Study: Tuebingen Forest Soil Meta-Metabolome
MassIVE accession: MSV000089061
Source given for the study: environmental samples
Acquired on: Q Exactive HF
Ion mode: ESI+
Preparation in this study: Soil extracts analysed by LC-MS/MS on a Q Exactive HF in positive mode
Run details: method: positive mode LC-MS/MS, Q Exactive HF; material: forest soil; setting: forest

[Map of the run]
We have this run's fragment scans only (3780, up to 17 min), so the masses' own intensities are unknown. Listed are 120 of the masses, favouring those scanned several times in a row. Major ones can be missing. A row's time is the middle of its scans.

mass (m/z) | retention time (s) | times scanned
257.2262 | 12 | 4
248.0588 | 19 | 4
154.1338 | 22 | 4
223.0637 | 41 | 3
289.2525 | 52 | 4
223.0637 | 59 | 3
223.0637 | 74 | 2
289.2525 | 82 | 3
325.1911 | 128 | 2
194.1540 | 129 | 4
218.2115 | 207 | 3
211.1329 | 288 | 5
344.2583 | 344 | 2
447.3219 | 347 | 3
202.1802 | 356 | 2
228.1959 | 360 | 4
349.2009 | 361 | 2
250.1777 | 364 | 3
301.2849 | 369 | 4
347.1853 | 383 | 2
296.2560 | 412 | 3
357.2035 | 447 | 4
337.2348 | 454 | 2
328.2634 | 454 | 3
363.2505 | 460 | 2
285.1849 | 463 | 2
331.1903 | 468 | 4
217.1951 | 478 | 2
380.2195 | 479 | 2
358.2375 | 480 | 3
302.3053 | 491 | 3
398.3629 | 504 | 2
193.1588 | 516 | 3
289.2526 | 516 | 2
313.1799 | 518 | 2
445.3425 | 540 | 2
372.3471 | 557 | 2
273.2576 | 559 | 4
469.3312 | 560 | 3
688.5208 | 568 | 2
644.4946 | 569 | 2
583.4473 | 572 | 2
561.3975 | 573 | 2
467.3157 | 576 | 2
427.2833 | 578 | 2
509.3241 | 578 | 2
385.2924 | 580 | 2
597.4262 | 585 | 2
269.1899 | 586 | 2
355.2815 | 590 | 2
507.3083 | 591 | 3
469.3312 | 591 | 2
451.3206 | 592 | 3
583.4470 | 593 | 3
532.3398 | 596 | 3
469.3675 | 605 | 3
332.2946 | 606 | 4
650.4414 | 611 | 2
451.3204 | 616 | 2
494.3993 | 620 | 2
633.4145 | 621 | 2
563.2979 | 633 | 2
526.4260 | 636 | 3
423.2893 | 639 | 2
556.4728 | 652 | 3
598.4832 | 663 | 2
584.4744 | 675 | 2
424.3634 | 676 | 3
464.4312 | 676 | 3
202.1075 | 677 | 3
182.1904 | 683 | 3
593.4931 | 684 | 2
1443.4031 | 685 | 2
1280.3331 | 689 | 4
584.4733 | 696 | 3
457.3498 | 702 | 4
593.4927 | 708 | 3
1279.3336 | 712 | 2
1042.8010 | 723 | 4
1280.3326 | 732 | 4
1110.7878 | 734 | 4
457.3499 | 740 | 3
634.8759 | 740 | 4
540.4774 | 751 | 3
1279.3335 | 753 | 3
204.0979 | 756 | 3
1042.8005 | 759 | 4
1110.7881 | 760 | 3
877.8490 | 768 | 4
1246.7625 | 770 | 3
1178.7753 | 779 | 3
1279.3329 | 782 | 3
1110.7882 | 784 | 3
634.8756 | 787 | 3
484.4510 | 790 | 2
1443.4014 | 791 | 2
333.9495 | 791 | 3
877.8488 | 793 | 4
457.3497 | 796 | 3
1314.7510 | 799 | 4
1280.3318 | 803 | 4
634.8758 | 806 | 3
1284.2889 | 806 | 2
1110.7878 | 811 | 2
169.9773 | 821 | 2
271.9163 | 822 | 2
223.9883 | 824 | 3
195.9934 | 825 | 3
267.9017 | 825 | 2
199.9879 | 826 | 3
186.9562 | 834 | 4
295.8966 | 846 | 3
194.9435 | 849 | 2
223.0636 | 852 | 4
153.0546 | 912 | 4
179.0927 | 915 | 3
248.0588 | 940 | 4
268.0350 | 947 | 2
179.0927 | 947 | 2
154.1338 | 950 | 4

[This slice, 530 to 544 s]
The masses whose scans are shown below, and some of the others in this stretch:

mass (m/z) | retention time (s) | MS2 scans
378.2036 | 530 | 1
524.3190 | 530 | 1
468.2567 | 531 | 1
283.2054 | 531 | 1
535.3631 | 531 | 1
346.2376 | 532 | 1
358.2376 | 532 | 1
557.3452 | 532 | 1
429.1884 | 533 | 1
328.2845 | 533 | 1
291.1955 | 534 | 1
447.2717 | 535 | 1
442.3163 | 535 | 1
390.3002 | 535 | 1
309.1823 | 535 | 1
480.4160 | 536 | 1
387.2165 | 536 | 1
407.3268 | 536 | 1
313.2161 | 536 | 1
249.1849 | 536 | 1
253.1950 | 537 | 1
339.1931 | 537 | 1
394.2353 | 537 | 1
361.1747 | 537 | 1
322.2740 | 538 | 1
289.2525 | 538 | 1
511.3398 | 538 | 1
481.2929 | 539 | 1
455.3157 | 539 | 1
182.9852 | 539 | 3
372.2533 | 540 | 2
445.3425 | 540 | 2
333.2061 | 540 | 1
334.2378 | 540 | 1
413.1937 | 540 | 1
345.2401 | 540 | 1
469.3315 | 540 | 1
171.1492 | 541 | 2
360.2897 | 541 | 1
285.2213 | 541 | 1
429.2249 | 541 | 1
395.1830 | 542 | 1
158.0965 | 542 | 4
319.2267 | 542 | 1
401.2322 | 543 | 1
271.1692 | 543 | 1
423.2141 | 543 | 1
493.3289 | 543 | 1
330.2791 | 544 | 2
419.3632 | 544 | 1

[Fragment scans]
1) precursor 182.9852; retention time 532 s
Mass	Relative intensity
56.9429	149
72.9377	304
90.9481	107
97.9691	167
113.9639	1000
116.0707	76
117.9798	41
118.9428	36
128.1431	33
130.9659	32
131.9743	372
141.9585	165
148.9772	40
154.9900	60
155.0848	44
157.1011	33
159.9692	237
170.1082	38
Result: Reads as inorganic or metal-containing ion.

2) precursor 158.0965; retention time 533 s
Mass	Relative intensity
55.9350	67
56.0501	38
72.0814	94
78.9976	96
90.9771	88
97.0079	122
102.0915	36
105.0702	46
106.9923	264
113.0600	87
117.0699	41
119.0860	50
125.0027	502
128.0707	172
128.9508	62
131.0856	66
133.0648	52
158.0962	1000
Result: Precursor loses HCN to 131.0856. By mass alone: 131.0856 C10H11+, 117.0699 C9H9+, 105.0702 C8H9+.

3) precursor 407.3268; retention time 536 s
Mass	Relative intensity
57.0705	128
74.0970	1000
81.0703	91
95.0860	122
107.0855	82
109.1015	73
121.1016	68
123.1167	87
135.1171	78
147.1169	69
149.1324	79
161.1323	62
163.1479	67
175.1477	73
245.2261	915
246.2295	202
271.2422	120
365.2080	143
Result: Candidate ion formulas, none certain: C24H43N2O3+, score 0.70. The first would be C24H42N2O3 as [M+H]+. Assuming C24H43N2O3+: fragment formulas: 271.2422 C20H31+, 245.2261 C18H29+, 175.1477 C13H19+, 163.1479 C12H19+, 161.1323 C12H17+, 149.1324 C11H17+, 147.1169 C11H15+, 135.1171 C10H15+, 123.1167 C9H15+, 109.1015 C8H13+, 107.0855 C8H11+, 95.0860 C7H11+, 81.0703 C6H9+, 74.0970 C4H12N+, 57.0705 C4H9+.

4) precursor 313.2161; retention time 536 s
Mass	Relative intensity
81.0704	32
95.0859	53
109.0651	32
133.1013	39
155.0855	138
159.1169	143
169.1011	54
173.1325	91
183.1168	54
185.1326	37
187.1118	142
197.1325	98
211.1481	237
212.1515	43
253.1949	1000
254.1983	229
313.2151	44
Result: The ion is C21H29O2+.
Annotated peaks: 95.0859 C7H11+; 155.0855 C12H11+ (C9H18O2 lost); 159.1169 C12H15+ (C9H14O2 lost); 169.1011 C13H13+ (C8H16O2 lost); 173.1325 C13H17+ (C8H12O2 lost); 183.1168 C14H15+ (C7H14O2 lost); 187.1118 C13H15O+ (C8H14O lost); 197.1325 C15H17+ (C6H12O2 lost); 211.1481 C16H19+ (C5H10O2 lost); 253.1949 C19H25+ (C2H4O2 lost); 313.2151 precursor

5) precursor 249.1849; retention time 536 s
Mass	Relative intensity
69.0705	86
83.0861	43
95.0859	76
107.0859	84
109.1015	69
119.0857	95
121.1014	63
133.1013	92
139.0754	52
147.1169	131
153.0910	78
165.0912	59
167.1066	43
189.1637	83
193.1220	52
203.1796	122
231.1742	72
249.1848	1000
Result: The ion is C16H25O2+.
Annotated peaks: 69.0705 C5H9+ (C11H16O2 lost); 83.0861 C6H11+ (C10H14O2 lost); 95.0859 C7H11+ (C9H14O2 lost); 107.0859 C8H11+ (C8H14O2 lost); 109.1015 C8H13+ (C8H12O2 lost); 119.0857 C9H11+ (C7H14O2 lost); 139.0754 C8H11O2+ (C8H14 lost); 147.1169 C11H15+ (C5H10O2 lost); 153.0910 C9H13O2+ (C7H12 lost); 165.0912 C10H13O2+ (C6H12 lost); 167.1066 C10H15O2+ (C6H10 lost); 189.1637 C14H21+ (C2H4O2 lost); 193.1220 C12H17O2+ (C4H8 lost); 203.1796 C15H23+ (CH2O2 lost); 231.1742 C16H23O+ (H2O lost); 249.1848 precursor

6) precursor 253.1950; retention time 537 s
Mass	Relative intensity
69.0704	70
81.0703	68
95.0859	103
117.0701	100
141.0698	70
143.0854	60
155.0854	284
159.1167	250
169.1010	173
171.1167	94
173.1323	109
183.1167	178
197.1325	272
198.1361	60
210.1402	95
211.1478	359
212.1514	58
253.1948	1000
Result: The ion is C19H25+.
Annotated peaks: 69.0704 C5H9+ (C14H16 lost); 81.0703 C6H9+ (C13H16 lost); 95.0859 C7H11+ (C12H14 lost); 117.0701 C9H9+ (C10H16 lost); 141.0698 C11H9+ (C8H16 lost); 143.0854 C11H11+ (C8H14 lost); 155.0854 C12H11+ (C7H14 lost); 159.1167 C12H15+ (C7H10 lost); 169.1010 C13H13+ (C6H12 lost); 171.1167 C13H15+ (C6H10 lost); 173.1323 C13H17+ (C6H8 lost); 183.1167 C14H15+ (C5H10 lost); 197.1325 C15H17+ (C4H8 lost); 210.1402 C16H18+•; 211.1478 C16H19+ (C3H6 lost); 253.1948 precursor

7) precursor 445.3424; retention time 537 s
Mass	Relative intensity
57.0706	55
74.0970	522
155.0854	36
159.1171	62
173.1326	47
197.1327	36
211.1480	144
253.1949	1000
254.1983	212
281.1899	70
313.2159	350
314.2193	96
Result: Ion formula probably C27H45N2O3+. This ion alone may not settle the call.
Annotated peaks: 57.0706 C4H9+; 74.0970 C4H12N+; 159.1171 C12H15+; 173.1326 C13H17+; 211.1480 C16H19+; 253.1949 C19H25+ (C8H20N2O3 lost); 313.2159 C21H29O2+ (C6H16N2O lost)

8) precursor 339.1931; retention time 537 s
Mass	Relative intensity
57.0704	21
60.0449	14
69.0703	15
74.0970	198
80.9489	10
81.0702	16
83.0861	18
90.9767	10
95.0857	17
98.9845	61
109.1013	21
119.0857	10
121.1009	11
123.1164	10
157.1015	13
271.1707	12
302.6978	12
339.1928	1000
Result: Ion formula probably C20H28NaO3+.

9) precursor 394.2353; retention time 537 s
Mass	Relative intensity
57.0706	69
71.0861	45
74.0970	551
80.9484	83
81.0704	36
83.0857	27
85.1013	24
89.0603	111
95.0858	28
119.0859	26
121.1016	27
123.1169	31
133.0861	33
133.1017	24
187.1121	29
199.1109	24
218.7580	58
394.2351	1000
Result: Ion formula probably C23H33NNaO3+. This ion alone may not settle the call.
Annotated peaks: 57.0706 C4H9+; 71.0861 C5H11+; 74.0970 C4H12N+; 81.0704 C6H9+; 83.0857 C6H11+; 85.1013 C6H13+; 95.0858 C7H11+; 119.0859 C9H11+; 123.1169 C9H15+; 187.1121 C13H15O+; 394.2351 precursor

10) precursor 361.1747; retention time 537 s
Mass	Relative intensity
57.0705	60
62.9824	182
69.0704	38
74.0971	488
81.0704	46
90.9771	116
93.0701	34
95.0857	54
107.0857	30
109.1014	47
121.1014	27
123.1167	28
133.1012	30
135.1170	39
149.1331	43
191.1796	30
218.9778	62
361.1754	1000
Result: By mass alone: 149.1331 C11H17+, 135.1170 C10H15+, 123.1167 C9H15+, 109.1014 C8H13+, 107.0857 C8H11+, 95.0857 C7H11+, 93.0701 C7H9+, 81.0704 C6H9+, 69.0704 C5H9+.

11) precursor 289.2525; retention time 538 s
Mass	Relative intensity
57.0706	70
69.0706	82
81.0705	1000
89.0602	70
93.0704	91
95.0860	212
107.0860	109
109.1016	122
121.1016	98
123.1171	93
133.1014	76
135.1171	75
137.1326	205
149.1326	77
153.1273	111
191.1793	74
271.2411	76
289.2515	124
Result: The ion is C20H33O+.
Annotated peaks: 57.0706 C4H9+; 69.0706 C5H9+; 81.0705 C6H9+; 93.0704 C7H9+ (C13H24O lost); 95.0860 C7H11+ (C13H22O lost); 107.0860 C8H11+ (C12H22O lost); 109.1016 C8H13+ (C12H20O lost); 123.1171 C9H15+ (C11H18O lost); 135.1171 C10H15+ (C10H18O lost); 137.1326 C10H17+ (C10H16O lost); 149.1326 C11H17+ (C9H16O lost); 153.1273 C10H17O+ (C10H16 lost); 191.1793 C14H23+ (C6H10O lost); 289.2515 precursor

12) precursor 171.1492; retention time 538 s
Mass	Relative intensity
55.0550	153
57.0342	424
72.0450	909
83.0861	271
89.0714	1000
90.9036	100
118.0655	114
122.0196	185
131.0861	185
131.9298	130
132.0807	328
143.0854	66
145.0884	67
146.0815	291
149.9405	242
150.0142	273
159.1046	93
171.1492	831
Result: Likely formula C9H18N2O ([M+H]+, ion C9H19N2O+).
Annotated peaks: 55.0550 C4H7+ (C5H12N2O lost); 57.0342 C3H5O+ (C6H14N2 lost); 72.0450 C3H6NO+ (C6H13N lost); 83.0861 C6H11+ (C3H8N2O lost); 89.0714 C3H9N2O+ (C6H10 lost); 171.1492 precursor

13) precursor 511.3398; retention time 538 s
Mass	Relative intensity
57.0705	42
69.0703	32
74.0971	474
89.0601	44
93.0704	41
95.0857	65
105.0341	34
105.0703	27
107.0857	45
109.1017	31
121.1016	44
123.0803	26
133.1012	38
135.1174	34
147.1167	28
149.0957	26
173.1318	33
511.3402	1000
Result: The ion is C30H48NaO5+. This ion alone may not settle the call.

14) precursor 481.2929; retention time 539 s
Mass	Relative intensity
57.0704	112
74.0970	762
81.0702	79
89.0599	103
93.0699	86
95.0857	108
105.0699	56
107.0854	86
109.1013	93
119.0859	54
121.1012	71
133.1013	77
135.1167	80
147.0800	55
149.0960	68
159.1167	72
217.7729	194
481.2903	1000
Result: By mass alone: 159.1167 C12H15+, 149.0960 C10H13O+, 135.1167 C10H15+, 119.0859 C9H11+, 109.1013 C8H13+, 107.0854 C8H11+, 105.0699 C8H9+, 95.0857 C7H11+, 93.0699 C7H9+, 89.0599 C4H9O2+, 81.0702 C6H9+, 57.0704 C4H9+.

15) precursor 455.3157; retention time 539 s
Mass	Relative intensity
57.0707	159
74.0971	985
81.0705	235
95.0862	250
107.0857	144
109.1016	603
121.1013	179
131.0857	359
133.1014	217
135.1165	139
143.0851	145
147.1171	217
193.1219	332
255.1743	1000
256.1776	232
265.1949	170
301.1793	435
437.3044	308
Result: Ion formula probably C29H43O4+.
Annotated peaks: 57.0707 C4H9+; 81.0705 C6H9+; 95.0862 C7H11+; 107.0857 C8H11+; 109.1016 C8H13+; 131.0857 C10H11+; 135.1165 C10H15+; 143.0851 C11H11+; 147.1171 C11H15+; 193.1219 C12H17O2+; 255.1743 C18H23O+; 265.1949 C20H25+ (C9H18O4 lost); 301.1793 C19H25O3+ (C10H18O lost); 437.3044 C29H41O3+ (H2O lost)

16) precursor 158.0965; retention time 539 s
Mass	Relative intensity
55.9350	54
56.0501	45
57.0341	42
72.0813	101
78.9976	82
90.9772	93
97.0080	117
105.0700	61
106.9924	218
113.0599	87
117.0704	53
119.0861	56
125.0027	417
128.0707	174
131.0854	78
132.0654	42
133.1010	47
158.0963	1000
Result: Precursor loses HCN to 131.0854. By mass alone: 131.0854 C10H11+, 119.0861 C9H11+, 117.0704 C9H9+, 105.0700 C8H9+.

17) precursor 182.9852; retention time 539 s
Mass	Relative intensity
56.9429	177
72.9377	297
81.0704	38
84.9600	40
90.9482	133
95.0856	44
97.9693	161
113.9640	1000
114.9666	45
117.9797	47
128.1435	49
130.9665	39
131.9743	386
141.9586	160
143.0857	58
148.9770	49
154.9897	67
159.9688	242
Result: Reads as inorganic or metal-containing ion.

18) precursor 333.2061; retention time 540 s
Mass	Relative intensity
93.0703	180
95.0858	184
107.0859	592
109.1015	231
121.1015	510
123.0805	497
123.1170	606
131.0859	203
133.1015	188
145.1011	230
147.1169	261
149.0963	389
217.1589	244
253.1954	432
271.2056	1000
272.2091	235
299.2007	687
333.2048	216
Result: The ion is C20H29O4+.
Annotated peaks: 93.0703 C7H9+; 95.0858 C7H11+; 107.0859 C8H11+; 109.1015 C8H13+; 123.0805 C8H11O+; 123.1170 C9H15+; 131.0859 C10H11+; 145.1011 C11H13+ (C9H16O4 lost); 147.1169 C11H15+ (C9H14O4 lost); 149.0963 C10H13O+ (C10H16O3 lost); 217.1589 C15H21O+ (C5H8O3 lost); 253.1954 C19H25+ (CH4O4 lost); 271.2056 C19H27O+ (CH2O3 lost); 333.2048 precursor

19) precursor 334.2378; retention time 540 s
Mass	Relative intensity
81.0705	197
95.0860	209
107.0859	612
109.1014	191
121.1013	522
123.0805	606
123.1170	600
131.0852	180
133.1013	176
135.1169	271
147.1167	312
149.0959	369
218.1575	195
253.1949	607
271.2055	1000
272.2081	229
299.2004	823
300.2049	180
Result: The ion is C20H32NO3+.
Annotated peaks: 81.0705 C6H9+; 95.0860 C7H11+; 107.0859 C8H11+; 109.1014 C8H13+; 123.0805 C8H11O+; 123.1170 C9H15+; 131.0852 C10H11+; 135.1169 C10H15+ (C10H17NO3 lost); 147.1167 C11H15+ (C9H17NO3 lost); 149.0959 C10H13O+ (C10H19NO2 lost); 253.1949 C19H25+; 271.2055 C19H27O+ (CH5NO2 lost); 299.2004 C20H27O2+ (H2O + NH3 lost)

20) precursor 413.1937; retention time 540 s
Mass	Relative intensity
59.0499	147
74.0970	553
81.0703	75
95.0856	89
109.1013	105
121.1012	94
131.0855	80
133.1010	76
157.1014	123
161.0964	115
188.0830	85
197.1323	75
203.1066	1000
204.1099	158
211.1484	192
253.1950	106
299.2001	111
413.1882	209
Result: Likely formula C22H30O6 ([M+Na]+, ion C22H30NaO6+). This scan alone may not settle the call.
Annotated peaks: 59.0499 C3H7O+; 81.0703 C6H9+; 95.0856 C7H11+; 109.1013 C8H13+; 131.0855 C10H11+; 157.1014 C12H13+; 161.0964 C11H13O+; 197.1323 C15H17+; 203.1066 C13H15O2+; 211.1484 C16H19+; 253.1950 C19H25+ (C3H5NaO6 lost); 299.2001 C20H27O2+ (C2H3NaO4 lost)

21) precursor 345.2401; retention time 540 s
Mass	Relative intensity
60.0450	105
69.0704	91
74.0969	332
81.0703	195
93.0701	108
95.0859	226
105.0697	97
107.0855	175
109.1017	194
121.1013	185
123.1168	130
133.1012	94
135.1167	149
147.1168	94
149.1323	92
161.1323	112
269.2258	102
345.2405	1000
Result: Likely formula C20H34O3 ([M+Na]+, ion C20H34NaO3+).
Annotated peaks: 69.0704 C5H9+; 81.0703 C6H9+; 93.0701 C7H9+; 95.0859 C7H11+; 105.0697 C8H9+; 107.0855 C8H11+; 109.1017 C8H13+; 123.1168 C9H15+; 135.1167 C10H15+; 147.1168 C11H15+ (C9H19NaO3 lost); 149.1323 C11H17+ (C9H17NaO3 lost); 161.1323 C12H17+ (C8H17NaO3 lost); 269.2258 C20H29+; 345.2405 precursor

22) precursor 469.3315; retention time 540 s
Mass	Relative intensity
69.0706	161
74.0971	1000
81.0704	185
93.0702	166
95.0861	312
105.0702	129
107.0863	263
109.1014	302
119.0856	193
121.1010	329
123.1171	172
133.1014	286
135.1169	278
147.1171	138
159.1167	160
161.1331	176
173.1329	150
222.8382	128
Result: Likely formula C30H44O4 ([M+H]+, ion C30H45O4+).
Annotated peaks: 69.0706 C5H9+; 81.0704 C6H9+; 93.0702 C7H9+; 95.0861 C7H11+; 105.0702 C8H9+; 107.0863 C8H11+; 109.1014 C8H13+; 119.0856 C9H11+; 123.1171 C9H15+; 135.1169 C10H15+; 147.1171 C11H15+; 159.1167 C12H15+; 161.1331 C12H17+; 173.1329 C13H17+

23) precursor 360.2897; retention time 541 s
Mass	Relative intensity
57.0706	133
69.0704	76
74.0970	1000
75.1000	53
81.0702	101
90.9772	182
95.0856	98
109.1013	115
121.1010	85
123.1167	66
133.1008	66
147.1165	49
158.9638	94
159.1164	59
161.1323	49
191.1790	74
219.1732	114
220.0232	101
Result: Ion formula probably C23H38NO2+.
Annotated peaks: 57.0706 C4H9+; 69.0704 C5H9+; 74.0970 C4H12N+; 81.0702 C6H9+; 95.0856 C7H11+; 109.1013 C8H13+; 123.1167 C9H15+; 147.1165 C11H15+; 159.1164 C12H15+; 161.1323 C12H17+ (C11H21NO2 lost); 191.1790 C14H23+ (C9H15NO2 lost)

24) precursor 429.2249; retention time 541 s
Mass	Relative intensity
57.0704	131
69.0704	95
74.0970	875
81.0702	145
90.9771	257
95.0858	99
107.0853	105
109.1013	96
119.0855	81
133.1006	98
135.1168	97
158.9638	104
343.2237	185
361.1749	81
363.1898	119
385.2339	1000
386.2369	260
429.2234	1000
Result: Ion formula probably C23H34NaO6+. This ion alone may not settle the call.

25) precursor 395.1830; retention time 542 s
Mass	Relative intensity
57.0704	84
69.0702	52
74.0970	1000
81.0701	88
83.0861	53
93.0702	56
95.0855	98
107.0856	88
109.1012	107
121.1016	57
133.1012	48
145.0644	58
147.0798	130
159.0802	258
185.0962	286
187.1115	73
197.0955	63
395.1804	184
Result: Likely formula C22H28O5 ([M+Na]+, ion C22H28NaO5+). Some main peaks are unassigned, so the spectrum may be mixed.

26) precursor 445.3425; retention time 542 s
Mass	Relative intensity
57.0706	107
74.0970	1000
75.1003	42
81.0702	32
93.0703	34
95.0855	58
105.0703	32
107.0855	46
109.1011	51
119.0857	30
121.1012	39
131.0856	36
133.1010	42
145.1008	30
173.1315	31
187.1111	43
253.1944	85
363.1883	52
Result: Ion formula probably C27H45N2O3+. This ion alone may not settle the call.
Annotated peaks: 57.0706 C4H9+; 74.0970 C4H12N+; 95.0855 C7H11+; 107.0855 C8H11+; 109.1011 C8H13+; 187.1111 C13H15O+; 253.1944 C19H25+ (C8H20N2O3 lost)

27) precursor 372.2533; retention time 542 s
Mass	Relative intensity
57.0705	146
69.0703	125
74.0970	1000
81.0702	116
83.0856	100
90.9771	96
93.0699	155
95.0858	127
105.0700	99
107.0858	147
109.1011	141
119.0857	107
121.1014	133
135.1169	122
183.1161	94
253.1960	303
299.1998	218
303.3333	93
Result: Ion formula probably C23H34NO3+.
Annotated peaks: 57.0705 C4H9+; 69.0703 C5H9+; 74.0970 C4H12N+; 81.0702 C6H9+; 83.0856 C6H11+; 93.0699 C7H9+; 95.0858 C7H11+; 105.0700 C8H9+; 107.0858 C8H11+; 109.1011 C8H13+; 119.0857 C9H11+; 135.1169 C10H15+; 183.1161 C14H15+ (C9H19NO3 lost); 253.1960 C19H25+ (C4H9NO3 lost)

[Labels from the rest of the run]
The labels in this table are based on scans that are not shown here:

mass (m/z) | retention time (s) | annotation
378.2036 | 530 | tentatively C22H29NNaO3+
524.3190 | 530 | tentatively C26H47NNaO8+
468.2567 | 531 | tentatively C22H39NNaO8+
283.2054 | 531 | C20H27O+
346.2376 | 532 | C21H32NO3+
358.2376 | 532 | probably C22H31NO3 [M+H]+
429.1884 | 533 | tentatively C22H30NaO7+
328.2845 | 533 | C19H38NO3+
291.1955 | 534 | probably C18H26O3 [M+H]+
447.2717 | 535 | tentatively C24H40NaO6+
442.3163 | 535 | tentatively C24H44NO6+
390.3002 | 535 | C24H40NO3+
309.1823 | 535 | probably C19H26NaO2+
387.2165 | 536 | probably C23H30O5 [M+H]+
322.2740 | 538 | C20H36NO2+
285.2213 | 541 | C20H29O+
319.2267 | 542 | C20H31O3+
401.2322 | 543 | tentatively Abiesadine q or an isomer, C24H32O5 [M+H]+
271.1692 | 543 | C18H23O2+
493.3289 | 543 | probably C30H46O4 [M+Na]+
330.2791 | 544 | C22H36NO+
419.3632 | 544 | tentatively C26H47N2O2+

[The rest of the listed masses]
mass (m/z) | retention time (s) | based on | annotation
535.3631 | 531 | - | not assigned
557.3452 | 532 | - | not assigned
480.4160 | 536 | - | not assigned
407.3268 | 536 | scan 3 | not assigned
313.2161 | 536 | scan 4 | C21H29O2+
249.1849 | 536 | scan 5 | C16H25O2+
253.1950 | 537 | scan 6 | C19H25+
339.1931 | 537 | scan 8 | tentatively C20H28NaO3+
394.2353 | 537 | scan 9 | tentatively C23H33NNaO3+
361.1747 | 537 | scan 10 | not assigned
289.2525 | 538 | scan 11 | C20H33O+
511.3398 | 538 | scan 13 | probably C30H48NaO5+
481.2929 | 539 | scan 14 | not assigned
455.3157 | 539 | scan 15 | tentatively C29H43O4+
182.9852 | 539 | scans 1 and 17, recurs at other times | probably an inorganic or metal-containing ion (perhaps background, or a peak's tail)
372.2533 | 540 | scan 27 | tentatively C23H34NO3+
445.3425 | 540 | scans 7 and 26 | tentatively C27H45N2O3+
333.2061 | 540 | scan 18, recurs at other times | C20H29O4+ (perhaps background, or a peak's tail)
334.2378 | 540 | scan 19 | C20H32NO3+
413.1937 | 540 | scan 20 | probably C22H30O6 [M+Na]+
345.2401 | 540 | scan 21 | probably C20H34O3 [M+Na]+
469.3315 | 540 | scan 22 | probably C30H44O4 [M+H]+
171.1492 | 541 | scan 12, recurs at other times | probably C9H18N2O [M+H]+ (perhaps background, or a peak's tail)
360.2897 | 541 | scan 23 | tentatively C23H38NO2+
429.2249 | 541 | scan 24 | tentatively C23H34NaO6+
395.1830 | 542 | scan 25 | probably C22H28O5 [M+Na]+ (the spectrum may be mixed)
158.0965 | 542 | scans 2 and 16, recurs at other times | not assigned (perhaps background, or a peak's tail)
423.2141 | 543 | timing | probably [M+Na]+ of the molecule that gives 401.2322 (tentatively Abiesadine q or an isomer)

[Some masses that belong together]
- At 543 s, 2 masses probably come from one molecule, tentatively Abiesadine q or an isomer (C24H32O5): 401.2322 [M+H]+ and 423.2141 [M+Na]+.